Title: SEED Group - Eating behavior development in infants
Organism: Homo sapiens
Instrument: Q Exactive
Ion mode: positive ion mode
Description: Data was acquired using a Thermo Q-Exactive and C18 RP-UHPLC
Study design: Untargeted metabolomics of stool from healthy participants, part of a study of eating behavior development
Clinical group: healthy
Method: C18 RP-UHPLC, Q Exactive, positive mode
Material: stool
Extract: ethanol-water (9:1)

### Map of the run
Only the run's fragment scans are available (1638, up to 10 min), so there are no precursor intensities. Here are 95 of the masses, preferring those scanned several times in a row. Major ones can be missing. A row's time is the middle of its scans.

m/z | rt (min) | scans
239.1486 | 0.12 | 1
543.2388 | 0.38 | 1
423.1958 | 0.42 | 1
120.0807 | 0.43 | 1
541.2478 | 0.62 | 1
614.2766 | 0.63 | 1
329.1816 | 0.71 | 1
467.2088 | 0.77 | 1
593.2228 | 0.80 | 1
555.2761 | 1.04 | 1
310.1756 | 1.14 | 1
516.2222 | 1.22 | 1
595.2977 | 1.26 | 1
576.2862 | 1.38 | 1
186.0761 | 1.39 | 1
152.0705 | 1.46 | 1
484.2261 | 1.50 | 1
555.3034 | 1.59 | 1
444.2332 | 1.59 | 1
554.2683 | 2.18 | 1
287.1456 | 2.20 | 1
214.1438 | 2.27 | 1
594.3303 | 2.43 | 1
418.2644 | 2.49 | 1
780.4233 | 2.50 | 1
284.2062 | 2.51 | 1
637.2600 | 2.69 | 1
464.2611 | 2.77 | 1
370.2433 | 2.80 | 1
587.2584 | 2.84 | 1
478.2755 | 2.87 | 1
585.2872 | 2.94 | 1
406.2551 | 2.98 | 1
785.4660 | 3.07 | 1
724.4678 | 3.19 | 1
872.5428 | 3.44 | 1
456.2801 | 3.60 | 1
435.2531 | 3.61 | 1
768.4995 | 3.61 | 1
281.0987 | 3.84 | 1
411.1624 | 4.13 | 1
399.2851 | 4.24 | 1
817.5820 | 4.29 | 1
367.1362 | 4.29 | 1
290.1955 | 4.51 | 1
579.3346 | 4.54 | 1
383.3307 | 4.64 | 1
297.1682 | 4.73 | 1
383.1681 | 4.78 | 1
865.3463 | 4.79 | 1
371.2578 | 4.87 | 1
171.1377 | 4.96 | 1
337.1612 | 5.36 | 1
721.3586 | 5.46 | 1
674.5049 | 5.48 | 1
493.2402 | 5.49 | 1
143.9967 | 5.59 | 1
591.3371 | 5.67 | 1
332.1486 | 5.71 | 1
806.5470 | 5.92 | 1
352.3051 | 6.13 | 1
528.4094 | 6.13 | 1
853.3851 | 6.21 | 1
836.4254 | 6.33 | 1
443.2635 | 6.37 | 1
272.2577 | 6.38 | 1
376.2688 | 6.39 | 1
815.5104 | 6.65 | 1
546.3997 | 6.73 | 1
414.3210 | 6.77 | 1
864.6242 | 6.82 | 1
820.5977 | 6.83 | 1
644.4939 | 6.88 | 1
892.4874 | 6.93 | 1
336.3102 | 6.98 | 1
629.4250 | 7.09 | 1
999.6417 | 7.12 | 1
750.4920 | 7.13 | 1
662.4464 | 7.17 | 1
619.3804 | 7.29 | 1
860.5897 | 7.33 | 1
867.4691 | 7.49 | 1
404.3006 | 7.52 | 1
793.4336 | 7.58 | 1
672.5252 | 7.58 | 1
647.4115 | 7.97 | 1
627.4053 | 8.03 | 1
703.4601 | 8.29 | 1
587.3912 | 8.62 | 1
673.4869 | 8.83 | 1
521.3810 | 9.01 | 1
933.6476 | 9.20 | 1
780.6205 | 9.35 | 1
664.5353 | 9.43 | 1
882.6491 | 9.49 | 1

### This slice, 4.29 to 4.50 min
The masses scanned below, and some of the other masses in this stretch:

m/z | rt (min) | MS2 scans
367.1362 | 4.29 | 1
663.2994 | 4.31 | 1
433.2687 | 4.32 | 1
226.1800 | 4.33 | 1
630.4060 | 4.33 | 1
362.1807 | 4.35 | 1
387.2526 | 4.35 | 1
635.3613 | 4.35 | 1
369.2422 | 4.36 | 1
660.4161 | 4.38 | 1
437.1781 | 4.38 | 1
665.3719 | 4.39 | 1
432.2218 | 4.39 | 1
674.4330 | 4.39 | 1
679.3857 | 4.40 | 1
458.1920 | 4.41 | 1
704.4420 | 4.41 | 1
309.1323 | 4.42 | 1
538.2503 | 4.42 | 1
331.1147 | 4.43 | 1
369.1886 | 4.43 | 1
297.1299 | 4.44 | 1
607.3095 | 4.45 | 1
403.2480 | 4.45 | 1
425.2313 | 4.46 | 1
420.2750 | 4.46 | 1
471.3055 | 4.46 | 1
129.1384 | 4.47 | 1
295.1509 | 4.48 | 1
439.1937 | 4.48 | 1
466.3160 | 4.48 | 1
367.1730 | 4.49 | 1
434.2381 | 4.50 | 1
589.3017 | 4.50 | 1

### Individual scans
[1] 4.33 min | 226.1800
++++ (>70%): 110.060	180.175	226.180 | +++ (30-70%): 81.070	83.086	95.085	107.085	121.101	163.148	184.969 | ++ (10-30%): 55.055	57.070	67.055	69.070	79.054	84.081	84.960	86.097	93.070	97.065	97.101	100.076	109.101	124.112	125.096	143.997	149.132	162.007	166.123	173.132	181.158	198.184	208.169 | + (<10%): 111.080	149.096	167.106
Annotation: The ion is C13H24NO2+. Estimated probability 1.00.
Peak formulas, by exact mass: 55.055 = C4H7+ loss of C9H17NO2; 57.070 = C4H9+ loss of C9H15NO2; 67.055 = C5H7+ loss of C8H17NO2; 69.070 = C5H9+ loss of C8H15NO2; 79.054 = C6H7+ loss of C7H17NO2; 81.070 = C6H9+ loss of C7H15NO2; 83.086 = C6H11+ loss of C7H13NO2; 84.081 = C5H10N+ loss of C8H14O2; 86.097 = C5H12N+ loss of C8H12O2; 93.070 = C7H9+ loss of C6H15NO2; 95.085 = C7H11+ loss of C6H13NO2; 97.065 = C6H9O+ loss of C7H15NO; 97.101 = C7H13+ loss of C6H11NO2; 100.076 = C5H10NO+ loss of C8H14O; 107.085 = C8H11+ loss of C5H13NO2; 109.101 = C8H13+ loss of C5H11NO2; 110.060 = C6H8NO+ loss of C7H16O; 111.080 = C7H11O+ loss of C6H13NO; 121.101 = C9H13+ loss of C4H11NO2; 124.112 = C8H14N+ loss of C5H10O2; 125.096 = C8H13O+ loss of C5H11NO; 149.096 = C10H13O+; 149.132 = C11H17+ loss of C2H7NO2; 163.148 = C12H19+ loss of CH5NO2; 166.123 = C10H16NO+ loss of C3H8O; 167.106 = C10H15O2+ loss of C3H9N; 173.132 = C13H17+ loss of 2 H2O + NH3; 180.175 = C12H22N+ loss of CH2O2; 181.158 = C12H21O+ loss of CH3NO; 198.184 = C12H24NO+ loss of CO; 208.169 = C13H22NO+ loss of H2O; 226.180 = precursor

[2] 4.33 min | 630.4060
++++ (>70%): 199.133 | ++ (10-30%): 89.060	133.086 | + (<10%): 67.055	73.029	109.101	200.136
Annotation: Ion formula probably C29H60NO13+. Estimated probability 0.54.
Peak formulas, by exact mass: 67.055 = C5H7+; 73.029 = C3H5O2+; 89.060 = C4H9O2+; 109.101 = C8H13+; 199.133 = C11H19O3+

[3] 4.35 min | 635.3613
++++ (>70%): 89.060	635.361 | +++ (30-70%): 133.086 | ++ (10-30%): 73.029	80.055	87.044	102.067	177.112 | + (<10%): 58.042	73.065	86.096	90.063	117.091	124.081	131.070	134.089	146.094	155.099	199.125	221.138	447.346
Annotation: By mass alone: 89.060 C4H9O2+, 87.044 C4H7O2+, 86.096 C5H12N+, 73.065 C4H9O+, 73.029 C3H5O2+. Commonly read as 89.060 (polyethylene glycol unit), though other structures fit.

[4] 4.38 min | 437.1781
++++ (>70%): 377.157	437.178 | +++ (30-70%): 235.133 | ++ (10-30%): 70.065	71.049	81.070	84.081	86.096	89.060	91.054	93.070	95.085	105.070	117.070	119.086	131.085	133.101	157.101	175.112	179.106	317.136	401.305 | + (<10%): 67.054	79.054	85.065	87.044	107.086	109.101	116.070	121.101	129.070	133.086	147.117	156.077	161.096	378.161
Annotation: Neutral losses: C2H4O2 to 377.157. By mass alone: 157.101 C12H13+, 156.077 C6H10N3O2+, 147.117 C11H15+, 131.085 C10H11+, 129.070 C10H9+, 121.101 C9H13+, 119.086 C9H11+, 117.070 C9H9+, 116.070 C5H10NO2+, 109.101 C8H13+, 107.086 C8H11+, 105.070 C8H9+, 95.085 C7H11+, 93.070 C7H9+, 91.054 C7H7+, 89.060 C4H9O2+, 87.044 C4H7O2+, 86.096 C5H12N+, 85.065 C5H9O+, 84.081 C5H10N+, 81.070 C6H9+, 79.054 C6H7+, 71.049 C4H7O+, 70.065 C4H8N+, 67.054 C5H7+. Commonly read as 89.060 (polyethylene glycol unit), 86.096 (leucine or isoleucine immonium), though other structures fit. Formula candidates: C18H25N6O7+ 0.15.

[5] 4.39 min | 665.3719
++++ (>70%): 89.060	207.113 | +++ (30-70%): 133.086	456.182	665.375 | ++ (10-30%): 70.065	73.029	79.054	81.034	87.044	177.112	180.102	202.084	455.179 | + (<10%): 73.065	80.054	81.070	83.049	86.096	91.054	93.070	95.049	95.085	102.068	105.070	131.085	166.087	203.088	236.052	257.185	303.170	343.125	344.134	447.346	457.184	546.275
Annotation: By mass alone: 131.085 C10H11+, 105.070 C8H9+, 95.085 C7H11+, 95.049 C6H7O+, 93.070 C7H9+, 91.054 C7H7+, 89.060 C4H9O2+, 87.044 C4H7O2+, 86.096 C5H12N+, 83.049 C5H7O+, 81.070 C6H9+, 81.034 C5H5O+, 79.054 C6H7+, 73.065 C4H9O+, 73.029 C3H5O2+, 70.065 C4H8N+. Commonly read as 89.060 (polyethylene glycol unit), though other structures fit.

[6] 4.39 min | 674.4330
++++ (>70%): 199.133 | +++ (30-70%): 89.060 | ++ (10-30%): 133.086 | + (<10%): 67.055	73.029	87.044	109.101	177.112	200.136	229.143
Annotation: Likely formula C31H60O14 ([M+NH4]+, ion C31H64NO14+). Estimated probability 0.76.
Peak formulas, by exact mass: 67.055 = C5H7+; 73.029 = C3H5O2+; 87.044 = C4H7O2+; 89.060 = C4H9O2+; 109.101 = C8H13+; 199.133 = C11H19O3+; 229.143 = C12H21O4+

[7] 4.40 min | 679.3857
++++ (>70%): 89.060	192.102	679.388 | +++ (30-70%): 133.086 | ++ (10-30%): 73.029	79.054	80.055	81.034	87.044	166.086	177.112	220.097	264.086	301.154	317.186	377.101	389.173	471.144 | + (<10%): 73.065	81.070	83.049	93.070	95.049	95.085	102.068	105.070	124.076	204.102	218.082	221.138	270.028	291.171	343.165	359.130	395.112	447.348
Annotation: Appears at about the same time as scan 6, and the two masses fit one molecule, C31H60O14, as [M+NH4]+ there and [M+Na]+ here. The ion is then C31H60NaO14+.
Peak formulas, by exact mass: 73.029 = C3H5O2+; 73.065 = C4H9O+; 79.054 = C6H7+; 81.034 = C5H5O+; 81.070 = C6H9+; 83.049 = C5H7O+; 87.044 = C4H7O2+; 89.060 = C4H9O2+; 93.070 = C7H9+; 95.049 = C6H7O+; 95.085 = C7H11+; 105.070 = C8H9+; 177.112 = C8H17O4+; 221.138 = C10H21O5+; 359.130 = C14H24NaO9+; 447.348 = C28H47O4+; 679.388 = precursor

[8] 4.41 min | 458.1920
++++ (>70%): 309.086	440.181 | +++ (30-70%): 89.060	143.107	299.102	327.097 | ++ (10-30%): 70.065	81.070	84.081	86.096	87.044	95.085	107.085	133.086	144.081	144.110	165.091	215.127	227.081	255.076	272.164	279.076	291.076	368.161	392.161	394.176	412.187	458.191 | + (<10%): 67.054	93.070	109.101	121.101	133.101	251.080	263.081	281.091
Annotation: Likely formula C23H27N3O7 ([M+H]+, ion C23H28N3O7+). Estimated probability 0.95.
Peak formulas, by exact mass: 67.054 = C5H7+; 70.065 = C4H8N+; 81.070 = C6H9+; 84.081 = C5H10N+; 86.096 = C5H12N+; 87.044 = C4H7O2+; 89.060 = C4H9O2+; 93.070 = C7H9+; 95.085 = C7H11+; 107.085 = C8H11+; 109.101 = C8H13+; 121.101 = C9H13+; 143.107 = C8H15O2+; 144.081 = C10H10N+; 165.091 = C10H13O2+; 215.127 = C11H19O4+; 227.081 = C13H11N2O2+; 255.076 = C14H11N2O3+; 263.081 = C16H11N2O2+ loss of C7H17NO5; 272.164 = C17H22NO2+ loss of C6H6N2O5; 279.076 = C16H11N2O3+ loss of C7H17NO4; 281.091 = C16H13N2O3+ loss of C7H15NO4; 299.102 = C16H15N2O4+ loss of C7H13NO3; 309.086 = C17H13N2O4+ loss of C6H15NO3; 327.097 = C17H15N2O5+ loss of C6H13NO2; 368.161 = C20H22N3O4+ loss of C3H6O3; 392.161 = C22H22N3O4+; 394.176 = C22H24N3O4+ loss of CH2O2 + H2O; 412.187 = C22H26N3O5+ loss of CH2O2; 440.181 = C23H26N3O6+ loss of H2O; 458.191 = precursor

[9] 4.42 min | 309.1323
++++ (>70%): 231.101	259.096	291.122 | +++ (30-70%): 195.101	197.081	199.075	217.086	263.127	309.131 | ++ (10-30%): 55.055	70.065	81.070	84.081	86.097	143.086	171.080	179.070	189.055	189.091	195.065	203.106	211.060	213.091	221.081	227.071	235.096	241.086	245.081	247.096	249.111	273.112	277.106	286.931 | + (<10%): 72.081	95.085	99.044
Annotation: Level 4: C16H20O6 | [M+H]+.
Peak formulas, by exact mass: 55.055 = C4H7+; 81.070 = C6H9+; 95.085 = C7H11+; 99.044 = C5H7O2+; 143.086 = C11H11+ loss of C5H10O6; 171.080 = C12H11O+ loss of C4H10O5; 179.070 = C10H11O3+ loss of C6H10O3; 189.055 = C11H9O3+ loss of C5H12O3; 189.091 = C12H13O2+ loss of C4H8O4; 195.065 = C10H11O4+ loss of C6H10O2; 195.101 = C11H15O3+ loss of C5H6O3; 197.081 = C10H13O4+ loss of C6H8O2; 199.075 = C13H11O2+; 203.106 = C13H15O2+ loss of C3H6O4; 211.060 = C10H11O5+ loss of C6H10O; 213.091 = C14H13O2+; 217.086 = C13H13O3+ loss of C3H8O3; 221.081 = C12H13O4+ loss of C4H8O2; 227.071 = C14H11O3+; 231.101 = C14H15O3+ loss of C2H6O3; 235.096 = C13H15O4+ loss of C3H6O2; 241.086 = C15H13O3+; 245.081 = C14H13O4+; 247.096 = C14H15O4+ loss of C2H6O2; 249.111 = C14H17O4+ loss of C2H4O2; 259.096 = C15H15O4+; 263.127 = C15H19O4+ loss of CH2O2; 273.112 = C16H17O4+ loss of 2 H2O; 277.106 = C15H17O5+ loss of CH4O; 291.122 = C16H19O5+ loss of H2O; 309.131 = precursor

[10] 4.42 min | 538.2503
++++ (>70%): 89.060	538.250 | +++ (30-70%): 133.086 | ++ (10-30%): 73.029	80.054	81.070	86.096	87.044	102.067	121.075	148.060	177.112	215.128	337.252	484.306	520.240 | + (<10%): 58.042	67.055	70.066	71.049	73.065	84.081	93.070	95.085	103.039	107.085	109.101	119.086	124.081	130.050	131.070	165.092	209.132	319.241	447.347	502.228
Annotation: Neutral losses: H2O to 520.240. Formula candidates: C23H40NO13+ 0.75. Under C23H40NO13+: peaks explained: 520.240 C23H38NO12+, 502.228 C23H36NO11+, 215.128 C11H19O4+, 209.132 C16H17+, 177.112 C8H17O4+, 165.092 C10H13O2+, 148.060 C5H10NO4+, 131.070 C6H11O3+, 130.050 C5H8NO3+, 119.086 C9H11+, 109.101 C8H13+, 107.085 C8H11+, 103.039 C4H7O3+, 95.085 C7H11+, 93.070 C7H9+, 89.060 C4H9O2+, 87.044 C4H7O2+, 86.096 C5H12N+, 84.081 C5H10N+, 81.070 C6H9+, 73.065 C4H9O+, 73.029 C3H5O2+, 71.049 C4H7O+, 70.066 C4H8N+, 67.055 C5H7+.

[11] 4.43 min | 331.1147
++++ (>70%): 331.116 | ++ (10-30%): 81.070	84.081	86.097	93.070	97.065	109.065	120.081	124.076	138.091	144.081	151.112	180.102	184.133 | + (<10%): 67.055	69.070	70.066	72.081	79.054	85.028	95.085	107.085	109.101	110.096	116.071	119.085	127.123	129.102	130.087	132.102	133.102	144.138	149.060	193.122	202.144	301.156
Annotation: Comes out with scan 9, and together they fit one molecule, C16H20O6, as [M+H]+ there and [M+Na]+ here. Going by this scan only: By mass alone: 151.112 C10H15O+, 144.138 C8H18NO+, 144.081 C10H10N+, 138.091 C8H12NO+, 132.102 C6H14NO2+, 130.087 C6H12NO2+, 129.102 C6H13N2O+, 127.123 C7H15N2+, 124.076 C7H10NO+, 120.081 C8H10N+, 119.085 C9H11+, 116.071 C5H10NO2+, 110.096 C7H12N+, 109.101 C8H13+, 109.065 C7H9O+, 107.085 C8H11+, 97.065 C6H9O+, 95.085 C7H11+, 93.070 C7H9+, 86.097 C5H12N+, 85.028 C4H5O2+, 84.081 C5H10N+, 81.070 C6H9+, 79.054 C6H7+, 72.081 C4H10N+, 70.066 C4H8N+, 69.070 C5H9+, 67.055 C5H7+. Commonly read as 120.081 (phenylalanine immonium), 86.097 (leucine or isoleucine immonium), 84.081 (lysine or pipecolate immonium), though other structures fit. Formula candidates: C14H15N6O4+ 0.30.

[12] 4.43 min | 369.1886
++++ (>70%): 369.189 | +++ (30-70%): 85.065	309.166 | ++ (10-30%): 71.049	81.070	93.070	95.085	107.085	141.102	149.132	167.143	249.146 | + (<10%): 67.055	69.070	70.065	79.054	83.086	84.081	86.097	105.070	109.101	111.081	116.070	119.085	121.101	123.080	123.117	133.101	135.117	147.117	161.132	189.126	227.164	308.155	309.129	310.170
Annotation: By mass alone: 167.143 C11H19O+, 161.132 C12H17+, 149.132 C11H17+, 147.117 C11H15+, 141.102 C7H13N2O+, 135.117 C10H15+, 123.117 C9H15+, 123.080 C8H11O+, 121.101 C9H13+, 119.085 C9H11+, 116.070 C5H10NO2+, 111.081 C7H11O+, 109.101 C8H13+, 107.085 C8H11+, 105.070 C8H9+, 95.085 C7H11+, 93.070 C7H9+, 86.097 C5H12N+, 85.065 C5H9O+, 84.081 C5H10N+, 83.086 C6H11+, 81.070 C6H9+, 79.054 C6H7+, 71.049 C4H7O+, 70.065 C4H8N+, 69.070 C5H9+, 67.055 C5H7+. Commonly read as 86.097 (leucine or isoleucine immonium), 70.065 (proline immonium), though other structures fit.

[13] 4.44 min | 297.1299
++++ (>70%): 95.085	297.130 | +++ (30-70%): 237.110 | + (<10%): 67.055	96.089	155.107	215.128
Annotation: Likely formula C13H22O6 ([M+Na]+, ion C13H22NaO6+). Estimated probability 0.87.
Peak formulas, by exact mass: 67.055 = C5H7+; 95.085 = C7H11+; 155.107 = C9H15O2+ loss of C4H7NaO4; 215.128 = C11H19O4+ loss of C2H3NaO2; 237.110 = C11H18NaO4+ loss of C2H4O2; 297.130 = precursor
Candidates for C13H22O6 [M+Na]+, with the chance of each: 5% (3,5-diacetyloxy-2,4-dimethylpentyl) acetate, CC(=O)OCC(C)C(OC(C)=O)C(C)COC(C)=O; 5% 2,2-bis(acetyloxymethyl)pentyl acetate, CCCC(COC(C)=O)(COC(C)=O)COC(C)=O; 4% 4,7-diacetyloxyheptyl acetate, CC(=O)OCCCC(CCCOC(C)=O)OC(C)=O; 86% something else

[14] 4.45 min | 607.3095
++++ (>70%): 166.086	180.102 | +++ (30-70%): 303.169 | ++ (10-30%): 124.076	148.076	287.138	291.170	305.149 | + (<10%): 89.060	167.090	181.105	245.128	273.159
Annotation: The ion is C33H43N4O7+. Estimated probability 0.97.
Peak formulas, by exact mass: 124.076 = C7H10NO+; 148.076 = C9H10NO+; 166.086 = C9H12NO2+; 180.102 = C10H14NO2+; 273.159 = C16H21N2O2+; 287.138 = C16H19N2O3+; 291.170 = C16H23N2O3+; 303.169 = C17H23N2O3+; 305.149 = C16H21N2O4+

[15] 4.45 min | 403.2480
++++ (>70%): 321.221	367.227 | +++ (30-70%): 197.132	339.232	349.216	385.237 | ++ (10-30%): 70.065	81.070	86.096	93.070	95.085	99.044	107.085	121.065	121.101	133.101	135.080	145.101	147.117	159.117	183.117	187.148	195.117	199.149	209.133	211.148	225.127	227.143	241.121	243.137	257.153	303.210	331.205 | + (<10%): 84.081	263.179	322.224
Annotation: Neutral losses: H2O to 385.237, 2 H2O to 367.227, 3 H2O to 349.216, CH2O2 + H2O to 339.232. By mass alone: 159.117 C12H15+, 147.117 C11H15+, 145.101 C11H13+, 135.080 C9H11O+, 121.101 C9H13+, 121.065 C8H9O+, 107.085 C8H11+, 99.044 C5H7O2+, 95.085 C7H11+, 93.070 C7H9+, 86.096 C5H12N+, 84.081 C5H10N+, 81.070 C6H9+, 70.065 C4H8N+. Commonly read as 86.096 (leucine or isoleucine immonium), though other structures fit.

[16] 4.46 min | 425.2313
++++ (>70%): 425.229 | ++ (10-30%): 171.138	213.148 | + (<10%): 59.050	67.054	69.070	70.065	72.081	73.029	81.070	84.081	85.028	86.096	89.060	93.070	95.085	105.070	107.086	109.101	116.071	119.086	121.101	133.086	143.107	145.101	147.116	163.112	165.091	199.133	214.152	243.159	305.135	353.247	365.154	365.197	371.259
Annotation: By mass alone: 171.138 C10H19O2+, 165.091 C10H13O2+, 163.112 C11H15O+, 147.116 C11H15+, 145.101 C11H13+, 143.107 C8H15O2+, 121.101 C9H13+, 119.086 C9H11+, 116.071 C5H10NO2+, 109.101 C8H13+, 107.086 C8H11+, 105.070 C8H9+, 95.085 C7H11+, 93.070 C7H9+, 89.060 C4H9O2+, 86.096 C5H12N+, 85.028 C4H5O2+, 84.081 C5H10N+, 81.070 C6H9+, 73.029 C3H5O2+, 72.081 C4H10N+, 70.065 C4H8N+, 69.070 C5H9+, 67.054 C5H7+, 59.050 C3H7O+. Commonly read as 89.060 (polyethylene glycol unit), 86.096 (leucine or isoleucine immonium), 84.081 (lysine or pipecolate immonium), though other structures fit.

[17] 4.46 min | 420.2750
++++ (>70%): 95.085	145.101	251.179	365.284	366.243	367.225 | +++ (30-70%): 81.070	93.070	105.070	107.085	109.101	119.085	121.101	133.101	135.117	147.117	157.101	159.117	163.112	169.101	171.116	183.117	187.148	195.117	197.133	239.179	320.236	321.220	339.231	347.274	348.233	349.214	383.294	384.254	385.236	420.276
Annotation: Ion formula probably C24H38NO5+. Estimated probability 0.89.
Peak formulas, by exact mass: 81.070 = C6H9+; 93.070 = C7H9+; 95.085 = C7H11+; 105.070 = C8H9+; 107.085 = C8H11+; 109.101 = C8H13+; 119.085 = C9H11+; 121.101 = C9H13+; 135.117 = C10H15+; 145.101 = C11H13+; 147.117 = C11H15+; 157.101 = C12H13+; 159.117 = C12H15+; 163.112 = C11H15O+; 169.101 = C13H13+; 171.116 = C13H15+; 183.117 = C14H15+; 187.148 = C14H19+; 195.117 = C15H15+; 197.133 = C15H17+; 239.179 = C18H23+ loss of C6H15NO5; 320.236 = C23H30N+; 339.231 = C23H31O2+; 348.233 = C24H30NO+; 366.243 = C24H32NO2+ loss of 3 H2O; 384.254 = C24H34NO3+ loss of 2 H2O; 385.236 = C24H33O4+ loss of H2O + NH3; 420.276 = precursor

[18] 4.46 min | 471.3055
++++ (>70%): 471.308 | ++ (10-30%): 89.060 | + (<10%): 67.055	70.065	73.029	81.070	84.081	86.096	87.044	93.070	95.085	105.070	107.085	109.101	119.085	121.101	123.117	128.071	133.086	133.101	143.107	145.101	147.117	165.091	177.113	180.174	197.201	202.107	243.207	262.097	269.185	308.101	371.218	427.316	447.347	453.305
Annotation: Neutral losses: CO2 to 427.316. By mass alone: 147.117 C11H15+, 145.101 C11H13+, 143.107 C8H15O2+, 128.071 C6H10NO2+, 123.117 C9H15+, 121.101 C9H13+, 119.085 C9H11+, 109.101 C8H13+, 107.085 C8H11+, 105.070 C8H9+, 95.085 C7H11+, 93.070 C7H9+, 89.060 C4H9O2+, 87.044 C4H7O2+, 86.096 C5H12N+, 84.081 C5H10N+, 81.070 C6H9+, 73.029 C3H5O2+, 70.065 C4H8N+, 67.055 C5H7+. Commonly read as 89.060 (polyethylene glycol unit), 86.096 (leucine or isoleucine immonium), 84.081 (lysine or pipecolate immonium), though other structures fit. Formula candidates: C24H43N2O7+ 0.39.

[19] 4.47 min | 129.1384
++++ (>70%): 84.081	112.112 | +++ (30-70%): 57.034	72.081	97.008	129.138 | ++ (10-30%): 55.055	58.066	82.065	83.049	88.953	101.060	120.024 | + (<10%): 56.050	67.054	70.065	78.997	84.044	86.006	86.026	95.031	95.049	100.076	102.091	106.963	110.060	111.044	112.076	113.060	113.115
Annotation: Likely formula C7H16N2 ([M+H]+, ion C7H17N2+). Estimated probability 0.85.
Peak formulas, by exact mass: 55.055 = C4H7+ loss of C3H10N2; 58.066 = C3H8N+ loss of C4H9N; 70.065 = C4H8N+ loss of C3H9N; 72.081 = C4H10N+ loss of C3H7N; 84.081 = C5H10N+ loss of C2H7N; 112.112 = C7H14N+ loss of NH3; 129.138 = precursor
Candidates for C7H16N2 [M+H]+, with the chance of each: 10% 1,5-diazonane, C1CCNCCCNC1; 90% something else

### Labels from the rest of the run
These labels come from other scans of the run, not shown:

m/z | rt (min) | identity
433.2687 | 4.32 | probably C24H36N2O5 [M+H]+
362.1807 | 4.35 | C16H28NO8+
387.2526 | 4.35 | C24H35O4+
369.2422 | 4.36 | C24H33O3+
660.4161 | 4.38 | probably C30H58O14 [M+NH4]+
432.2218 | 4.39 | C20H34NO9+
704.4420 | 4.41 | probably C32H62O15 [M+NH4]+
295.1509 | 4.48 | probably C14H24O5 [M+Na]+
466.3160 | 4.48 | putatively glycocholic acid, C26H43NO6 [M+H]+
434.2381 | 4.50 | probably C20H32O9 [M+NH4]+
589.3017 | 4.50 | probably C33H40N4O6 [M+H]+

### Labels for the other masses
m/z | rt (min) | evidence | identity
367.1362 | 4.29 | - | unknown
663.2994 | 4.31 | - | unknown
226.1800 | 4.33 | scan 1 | C13H24NO2+
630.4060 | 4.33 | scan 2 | tentatively C29H60NO13+
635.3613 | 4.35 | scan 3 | unknown
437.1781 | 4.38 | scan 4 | unknown
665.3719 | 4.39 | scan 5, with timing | probably [M+Na]+ of the molecule that gives 660.4161 (C30H58O14)
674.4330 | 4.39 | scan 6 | probably C31H60O14 [M+NH4]+
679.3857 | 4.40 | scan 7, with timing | probably [M+Na]+ of the molecule that gives 674.4330 (C31H60O14)
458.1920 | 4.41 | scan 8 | probably C23H27N3O7 [M+H]+
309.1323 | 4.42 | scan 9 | probably C16H20O6 [M+H]+
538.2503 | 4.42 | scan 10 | unknown
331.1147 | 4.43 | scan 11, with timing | probably [M+Na]+ of the molecule that gives 309.1323 (C16H20O6)
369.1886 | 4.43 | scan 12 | unknown
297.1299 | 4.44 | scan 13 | probably C13H22O6 [M+Na]+
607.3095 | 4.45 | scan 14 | C33H43N4O7+
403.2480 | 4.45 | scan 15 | unknown
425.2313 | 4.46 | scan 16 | unknown
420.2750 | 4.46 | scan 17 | tentatively C24H38NO5+
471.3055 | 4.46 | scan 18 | unknown
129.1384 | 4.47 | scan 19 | probably C7H16N2 [M+H]+
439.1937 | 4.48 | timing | probably [M+Na]+ of the molecule that gives 434.2381 (C20H32O9)
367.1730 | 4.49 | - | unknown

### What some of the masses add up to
- At 4.38 min, 2 masses probably come from one molecule, C30H58O14: 660.4161 [M+NH4]+ and 665.3719 [M+Na]+.
- At 4.39 min, 2 masses probably come from one molecule, C31H60O14: 674.4330 [M+NH4]+ and 679.3857 [M+Na]+.
- At 4.42 min, 2 masses probably come from one molecule, C16H20O6: 309.1323 [M+H]+ and 331.1147 [M+Na]+.
- At 4.50 min, 2 masses probably come from one molecule, C20H32O9: 434.2381 [M+NH4]+ and 439.1937 [M+Na]+.